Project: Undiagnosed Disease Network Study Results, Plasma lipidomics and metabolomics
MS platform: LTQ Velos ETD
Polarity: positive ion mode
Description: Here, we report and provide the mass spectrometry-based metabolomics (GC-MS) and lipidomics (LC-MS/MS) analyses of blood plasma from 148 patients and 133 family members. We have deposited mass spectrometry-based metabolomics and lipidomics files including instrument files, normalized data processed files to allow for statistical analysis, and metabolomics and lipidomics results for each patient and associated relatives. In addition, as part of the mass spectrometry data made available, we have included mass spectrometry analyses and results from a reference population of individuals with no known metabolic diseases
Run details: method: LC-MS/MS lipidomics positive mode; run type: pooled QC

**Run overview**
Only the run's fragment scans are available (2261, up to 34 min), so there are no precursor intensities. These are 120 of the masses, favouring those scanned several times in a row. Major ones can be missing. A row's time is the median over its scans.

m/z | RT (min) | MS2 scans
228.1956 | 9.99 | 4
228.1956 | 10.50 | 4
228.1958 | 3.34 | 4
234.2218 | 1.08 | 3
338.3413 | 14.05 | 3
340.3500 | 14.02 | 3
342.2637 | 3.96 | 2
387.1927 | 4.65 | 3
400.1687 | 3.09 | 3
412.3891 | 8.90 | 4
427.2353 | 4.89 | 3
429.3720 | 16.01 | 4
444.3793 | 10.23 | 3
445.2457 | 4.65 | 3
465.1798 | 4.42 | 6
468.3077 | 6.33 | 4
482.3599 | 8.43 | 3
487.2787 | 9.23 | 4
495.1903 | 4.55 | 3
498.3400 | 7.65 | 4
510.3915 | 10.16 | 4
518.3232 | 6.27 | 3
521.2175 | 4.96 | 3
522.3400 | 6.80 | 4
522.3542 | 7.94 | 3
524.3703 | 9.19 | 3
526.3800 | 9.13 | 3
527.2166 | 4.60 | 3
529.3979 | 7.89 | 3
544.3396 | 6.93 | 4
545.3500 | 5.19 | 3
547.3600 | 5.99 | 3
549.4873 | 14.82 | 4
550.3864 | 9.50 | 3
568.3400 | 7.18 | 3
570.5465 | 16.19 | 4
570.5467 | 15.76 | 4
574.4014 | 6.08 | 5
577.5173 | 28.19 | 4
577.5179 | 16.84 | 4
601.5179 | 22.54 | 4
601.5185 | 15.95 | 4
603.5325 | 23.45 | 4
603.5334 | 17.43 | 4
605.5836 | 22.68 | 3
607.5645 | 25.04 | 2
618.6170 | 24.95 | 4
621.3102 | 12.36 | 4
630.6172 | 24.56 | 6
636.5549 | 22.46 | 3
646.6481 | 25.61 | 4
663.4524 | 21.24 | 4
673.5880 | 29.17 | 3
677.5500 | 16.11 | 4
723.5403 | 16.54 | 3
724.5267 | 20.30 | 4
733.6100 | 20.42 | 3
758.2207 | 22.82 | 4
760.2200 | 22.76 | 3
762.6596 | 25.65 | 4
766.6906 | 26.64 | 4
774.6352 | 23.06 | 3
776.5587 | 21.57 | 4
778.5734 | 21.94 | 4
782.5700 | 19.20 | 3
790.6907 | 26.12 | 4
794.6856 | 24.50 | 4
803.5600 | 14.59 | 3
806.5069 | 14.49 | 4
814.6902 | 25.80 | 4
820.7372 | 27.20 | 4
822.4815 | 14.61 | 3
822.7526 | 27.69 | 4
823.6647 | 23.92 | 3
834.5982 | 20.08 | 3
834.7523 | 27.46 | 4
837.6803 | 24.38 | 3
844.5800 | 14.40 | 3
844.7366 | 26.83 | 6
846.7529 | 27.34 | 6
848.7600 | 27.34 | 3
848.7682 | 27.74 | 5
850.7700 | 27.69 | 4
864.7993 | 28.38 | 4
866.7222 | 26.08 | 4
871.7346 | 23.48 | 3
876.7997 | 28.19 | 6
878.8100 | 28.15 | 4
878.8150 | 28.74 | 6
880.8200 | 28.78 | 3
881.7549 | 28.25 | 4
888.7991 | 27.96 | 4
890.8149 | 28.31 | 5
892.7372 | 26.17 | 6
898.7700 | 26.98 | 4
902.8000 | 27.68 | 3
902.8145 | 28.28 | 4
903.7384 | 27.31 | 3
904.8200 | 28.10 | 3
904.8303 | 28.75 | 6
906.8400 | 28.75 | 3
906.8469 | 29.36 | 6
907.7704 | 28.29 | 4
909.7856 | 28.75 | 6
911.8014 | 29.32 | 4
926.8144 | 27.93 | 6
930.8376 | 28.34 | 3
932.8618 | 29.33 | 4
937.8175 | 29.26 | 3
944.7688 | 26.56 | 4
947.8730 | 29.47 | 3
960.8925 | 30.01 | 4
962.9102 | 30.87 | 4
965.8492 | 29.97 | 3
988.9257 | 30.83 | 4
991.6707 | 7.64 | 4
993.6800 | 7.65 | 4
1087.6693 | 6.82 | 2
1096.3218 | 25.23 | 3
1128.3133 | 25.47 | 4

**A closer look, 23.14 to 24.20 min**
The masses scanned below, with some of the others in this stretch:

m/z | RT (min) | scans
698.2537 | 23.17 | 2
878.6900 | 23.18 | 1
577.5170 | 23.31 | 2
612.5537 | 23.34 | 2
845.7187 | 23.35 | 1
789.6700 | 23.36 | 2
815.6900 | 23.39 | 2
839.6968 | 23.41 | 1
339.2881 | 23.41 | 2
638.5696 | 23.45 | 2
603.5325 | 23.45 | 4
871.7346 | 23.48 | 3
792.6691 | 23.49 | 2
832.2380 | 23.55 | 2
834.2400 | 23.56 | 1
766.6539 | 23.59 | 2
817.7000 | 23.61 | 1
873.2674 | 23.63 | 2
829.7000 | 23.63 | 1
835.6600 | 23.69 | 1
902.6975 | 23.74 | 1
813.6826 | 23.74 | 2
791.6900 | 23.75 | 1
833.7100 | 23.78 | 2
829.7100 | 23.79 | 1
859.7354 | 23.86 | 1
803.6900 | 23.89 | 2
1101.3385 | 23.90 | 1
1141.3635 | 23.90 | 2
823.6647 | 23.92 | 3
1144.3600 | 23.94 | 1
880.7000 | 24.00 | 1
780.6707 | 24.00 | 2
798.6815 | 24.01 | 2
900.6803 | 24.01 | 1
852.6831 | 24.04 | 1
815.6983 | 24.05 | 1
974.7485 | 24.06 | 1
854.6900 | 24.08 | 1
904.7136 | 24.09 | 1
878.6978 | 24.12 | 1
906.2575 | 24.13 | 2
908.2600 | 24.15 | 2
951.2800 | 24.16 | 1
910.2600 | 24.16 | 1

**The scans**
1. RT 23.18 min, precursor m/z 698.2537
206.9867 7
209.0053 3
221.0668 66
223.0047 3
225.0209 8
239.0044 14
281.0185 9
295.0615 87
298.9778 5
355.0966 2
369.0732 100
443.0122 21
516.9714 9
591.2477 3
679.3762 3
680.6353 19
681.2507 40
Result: Reads as siloxane background ion. This scan alone may not settle the call.

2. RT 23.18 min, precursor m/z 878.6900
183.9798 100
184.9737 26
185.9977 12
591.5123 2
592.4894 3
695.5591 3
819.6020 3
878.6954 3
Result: Tentative composition C52H95NO7P+. What was isolated is the M+2 isotope of that ion.

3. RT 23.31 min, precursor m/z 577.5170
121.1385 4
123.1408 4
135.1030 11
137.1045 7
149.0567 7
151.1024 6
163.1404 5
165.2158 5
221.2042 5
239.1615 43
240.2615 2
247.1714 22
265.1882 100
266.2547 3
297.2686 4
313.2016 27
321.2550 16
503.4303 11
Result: The ion is C37H69O4+. This scan alone may not settle the call.

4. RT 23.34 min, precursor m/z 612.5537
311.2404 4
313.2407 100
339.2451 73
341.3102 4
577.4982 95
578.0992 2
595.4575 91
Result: Tentative composition C37H74NO5+. This scan alone may not settle the call. Some main peaks are unassigned, so the spectrum may be mixed.

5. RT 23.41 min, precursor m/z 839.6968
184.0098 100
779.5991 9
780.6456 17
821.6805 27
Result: Tentative composition C49H96N2O6P+. This scan alone may not settle the call.

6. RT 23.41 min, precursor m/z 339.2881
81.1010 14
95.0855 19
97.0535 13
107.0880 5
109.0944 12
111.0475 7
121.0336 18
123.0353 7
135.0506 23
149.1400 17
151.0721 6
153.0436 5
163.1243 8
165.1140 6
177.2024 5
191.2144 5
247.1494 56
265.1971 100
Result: The ion is C21H39O3+. This scan alone may not settle the call. Some main peaks are unassigned, so the spectrum may be mixed.

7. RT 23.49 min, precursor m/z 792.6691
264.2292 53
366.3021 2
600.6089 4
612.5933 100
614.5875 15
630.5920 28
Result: A weak lead: HexCer 42:2;O2, C48H91NO8, [M+H-H2O]+. This scan alone may not settle the call.
Assigned peaks:
- 630.5920 C42H78O3+•
- 614.5875 C41H76NO2+
- 612.5933 C38H78NO4+
- 600.6089 C41H78NO+

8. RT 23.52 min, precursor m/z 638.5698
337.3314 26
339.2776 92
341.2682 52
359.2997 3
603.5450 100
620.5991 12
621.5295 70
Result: Tentative composition C39H76NO5+. This scan alone may not settle the call.

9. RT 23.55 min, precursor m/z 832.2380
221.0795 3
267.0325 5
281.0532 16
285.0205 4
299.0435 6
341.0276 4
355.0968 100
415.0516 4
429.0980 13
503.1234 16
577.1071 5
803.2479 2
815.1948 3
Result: Reads as siloxane background ion. This scan alone may not settle the call.

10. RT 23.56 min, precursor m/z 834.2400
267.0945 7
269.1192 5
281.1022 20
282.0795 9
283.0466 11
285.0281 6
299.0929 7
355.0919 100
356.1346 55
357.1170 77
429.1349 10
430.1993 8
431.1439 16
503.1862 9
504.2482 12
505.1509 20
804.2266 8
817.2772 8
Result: Reads as siloxane background ion. This scan alone may not settle the call.

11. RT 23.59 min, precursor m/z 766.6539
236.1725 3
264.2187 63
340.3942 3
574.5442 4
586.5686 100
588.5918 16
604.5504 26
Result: Probably HexCer 40:1;O2, C46H89NO8, as [M+H-H2O]+. This scan alone may not settle the call.
Assigned peaks:
- 604.5504 C35H74NO6+
- 586.5686 C40H74O2+•

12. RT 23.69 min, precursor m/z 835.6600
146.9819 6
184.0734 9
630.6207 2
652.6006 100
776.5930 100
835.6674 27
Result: Lipid SM 42:2;O2 (C47H93N2O6P, [M+Na]+); chains and positions are not fixed.
Assigned peaks:
- 835.6674 C47H93N2NaO6P+ precursor
- 776.5930 C44H84NNaO6P+
- 146.9819 C2H5NaO4P+

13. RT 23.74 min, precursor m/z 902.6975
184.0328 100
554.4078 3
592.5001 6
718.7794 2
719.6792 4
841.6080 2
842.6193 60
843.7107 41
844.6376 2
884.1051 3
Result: Tentative composition C54H97NO7P+. This scan alone may not settle the call.

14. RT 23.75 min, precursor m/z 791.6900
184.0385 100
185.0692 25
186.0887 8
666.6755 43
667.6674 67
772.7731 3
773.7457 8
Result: Tentative composition C45H94N2O6P+. What was isolated is the M+2 isotope of that ion.

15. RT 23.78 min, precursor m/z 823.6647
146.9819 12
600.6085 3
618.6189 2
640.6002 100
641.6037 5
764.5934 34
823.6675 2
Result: Ion C46H93N2NaO6P+, likely [M+Na]+ of C46H93N2O6P; structure open. Class: Sphingolipids.
Assigned peaks:
- 823.6675 C46H93N2NaO6P+ precursor
- 764.5934 C43H84NNaO6P+
- 146.9819 C2H5NaO4P+

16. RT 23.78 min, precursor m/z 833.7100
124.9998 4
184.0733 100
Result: A weak lead: SM 42:0;O3, C47H97N2O7P, [M+H]+.
Assigned peaks:
- 184.0733 C5H15NO4P+

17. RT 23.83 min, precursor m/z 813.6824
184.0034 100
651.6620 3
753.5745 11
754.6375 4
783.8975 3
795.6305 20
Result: Tentative composition C47H94N2O6P+. This scan alone may not settle the call.

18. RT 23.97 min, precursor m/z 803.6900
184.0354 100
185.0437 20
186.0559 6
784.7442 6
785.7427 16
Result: Tentative composition C46H94N2O6P+. What was isolated is the M+2 isotope of that ion.

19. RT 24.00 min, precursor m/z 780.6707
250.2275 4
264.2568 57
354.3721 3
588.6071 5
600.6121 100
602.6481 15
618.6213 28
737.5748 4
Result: Tentative composition C47H90NO7+. This ion alone may not settle the call.

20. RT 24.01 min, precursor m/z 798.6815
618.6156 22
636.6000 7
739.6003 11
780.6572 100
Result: The ion is C47H92NO8+. This scan alone may not settle the call. Some main peaks are unassigned, so the spectrum may be mixed.

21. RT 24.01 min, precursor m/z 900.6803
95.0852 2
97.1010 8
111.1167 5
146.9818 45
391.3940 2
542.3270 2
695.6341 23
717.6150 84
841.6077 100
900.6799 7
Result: Ion C52H96NNaO7P+, likely [M+Na]+ of C52H96NO7P; structure open. Class: Glycerophospholipids.
Assigned peaks:
- 900.6799 C52H96NNaO7P+ precursor
- 841.6077 C49H87NaO7P+
- 695.6341 C47H83O3+
- 146.9818 C2H5NaO4P+
- 111.1167 C8H15+
- 97.1010 C7H13+

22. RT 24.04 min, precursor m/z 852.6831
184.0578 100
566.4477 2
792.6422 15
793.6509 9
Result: Tentative composition C50H95NO7P+. This scan alone may not settle the call.

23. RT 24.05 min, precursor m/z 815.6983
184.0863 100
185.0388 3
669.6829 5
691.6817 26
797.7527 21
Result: A weak lead: SM 42:1;O2, C47H96N2O6P, [M]+.

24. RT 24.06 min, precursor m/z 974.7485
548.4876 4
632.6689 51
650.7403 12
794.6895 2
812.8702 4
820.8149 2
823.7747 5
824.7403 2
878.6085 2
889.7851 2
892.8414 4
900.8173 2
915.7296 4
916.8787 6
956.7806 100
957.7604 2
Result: Tentative composition C54H104NO13+. This scan alone may not settle the call. Some main peaks are unassigned, so the spectrum may be mixed.

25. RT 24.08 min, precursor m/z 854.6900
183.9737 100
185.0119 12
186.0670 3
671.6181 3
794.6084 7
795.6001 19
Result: Tentative composition C50H95NO7P+. What was isolated is the M+2 isotope of that ion.

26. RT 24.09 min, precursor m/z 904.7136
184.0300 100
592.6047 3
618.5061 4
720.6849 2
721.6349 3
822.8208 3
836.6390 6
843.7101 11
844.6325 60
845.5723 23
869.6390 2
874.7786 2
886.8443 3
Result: Probably PC O-46:6, C54H98NO7P, as [M+H]+. This scan alone may not settle the call.
Assigned peaks:
- 844.6325 C51H89O7P+•

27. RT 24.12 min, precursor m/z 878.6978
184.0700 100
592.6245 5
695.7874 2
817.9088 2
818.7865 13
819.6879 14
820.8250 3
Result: Tentative composition C52H97NO7P+.

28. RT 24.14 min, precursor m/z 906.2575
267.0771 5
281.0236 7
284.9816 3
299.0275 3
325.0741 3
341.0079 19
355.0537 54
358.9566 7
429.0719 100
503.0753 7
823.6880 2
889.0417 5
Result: Reads as siloxane background ion. This scan alone may not settle the call.

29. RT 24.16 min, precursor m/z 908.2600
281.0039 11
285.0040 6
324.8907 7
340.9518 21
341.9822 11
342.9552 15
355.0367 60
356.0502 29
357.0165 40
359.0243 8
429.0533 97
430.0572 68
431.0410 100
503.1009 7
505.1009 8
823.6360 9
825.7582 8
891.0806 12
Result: Reads as siloxane background ion. This scan alone may not settle the call.

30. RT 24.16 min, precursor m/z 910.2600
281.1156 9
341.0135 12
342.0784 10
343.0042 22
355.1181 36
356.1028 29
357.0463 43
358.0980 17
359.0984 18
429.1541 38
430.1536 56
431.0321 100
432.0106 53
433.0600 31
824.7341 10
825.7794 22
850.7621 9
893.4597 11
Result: Tentative composition C40H48NO23+.
Assigned peaks:
- 433.0600 C16H17O14+
- 429.1541 C23H25O8+
- 359.0984 C15H19O10+
- 358.0980 C11H20NO12+
- 357.0463 C14H13O11+
- 356.1028 C23H16O4+•
- 355.1181 C20H19O6+
- 341.0135 C13H9O11+

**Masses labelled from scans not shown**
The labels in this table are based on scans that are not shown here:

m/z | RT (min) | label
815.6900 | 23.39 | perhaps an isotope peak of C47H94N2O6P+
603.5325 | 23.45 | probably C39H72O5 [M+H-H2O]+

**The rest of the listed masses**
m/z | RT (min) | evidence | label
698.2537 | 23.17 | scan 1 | probably a siloxane background ion
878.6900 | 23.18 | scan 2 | perhaps an isotope peak of C52H95NO7P+
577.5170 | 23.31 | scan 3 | probably C37H69O4+
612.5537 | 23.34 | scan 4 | tentatively C37H74NO5+ (the spectrum may be mixed)
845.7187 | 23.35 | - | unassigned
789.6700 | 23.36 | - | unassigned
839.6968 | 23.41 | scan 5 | tentatively C49H96N2O6P+
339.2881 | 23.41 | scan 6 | probably C21H39O3+ (the spectrum may be mixed)
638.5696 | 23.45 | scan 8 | tentatively C39H76NO5+
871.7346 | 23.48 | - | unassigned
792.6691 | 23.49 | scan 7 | tentatively HexCer 42:2;O2, C48H91NO8 [M+H-H2O]+
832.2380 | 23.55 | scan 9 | probably a siloxane background ion
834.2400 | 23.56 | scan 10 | probably a siloxane background ion
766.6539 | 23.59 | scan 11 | likely HexCer 40:1;O2, C46H89NO8 [M+H-H2O]+
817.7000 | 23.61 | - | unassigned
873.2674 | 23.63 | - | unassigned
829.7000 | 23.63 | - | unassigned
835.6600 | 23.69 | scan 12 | SM 42:2;O2, C47H93N2O6P [M+Na]+
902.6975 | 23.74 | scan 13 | tentatively C54H97NO7P+
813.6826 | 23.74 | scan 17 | tentatively C47H94N2O6P+
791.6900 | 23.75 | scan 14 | perhaps an isotope peak of C45H94N2O6P+
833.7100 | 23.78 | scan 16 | tentatively SM 42:0;O3, C47H97N2O7P [M+H]+
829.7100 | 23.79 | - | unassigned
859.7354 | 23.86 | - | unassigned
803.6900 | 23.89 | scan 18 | perhaps an isotope peak of C46H94N2O6P+
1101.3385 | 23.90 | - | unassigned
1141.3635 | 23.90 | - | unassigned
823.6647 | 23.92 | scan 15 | probably C46H93N2O6P [M+Na]+
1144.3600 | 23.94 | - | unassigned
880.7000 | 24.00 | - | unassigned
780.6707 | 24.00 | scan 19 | tentatively C47H90NO7+
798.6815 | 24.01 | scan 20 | probably C47H92NO8+ (the spectrum may be mixed)
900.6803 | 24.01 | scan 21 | probably C52H96NO7P [M+Na]+
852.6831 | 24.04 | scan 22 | tentatively C50H95NO7P+
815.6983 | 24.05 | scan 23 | tentatively SM 42:1;O2, C47H96N2O6P [M]+
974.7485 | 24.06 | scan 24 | tentatively C54H104NO13+ (the spectrum may be mixed)
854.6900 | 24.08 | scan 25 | perhaps an isotope peak of C50H95NO7P+
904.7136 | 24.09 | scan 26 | likely PC O-46:6, C54H98NO7P [M+H]+
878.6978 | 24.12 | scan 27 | tentatively C52H97NO7P+
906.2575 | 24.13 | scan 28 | probably a siloxane background ion
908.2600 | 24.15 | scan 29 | probably a siloxane background ion
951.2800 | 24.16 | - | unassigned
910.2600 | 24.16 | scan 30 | tentatively C40H48NO23+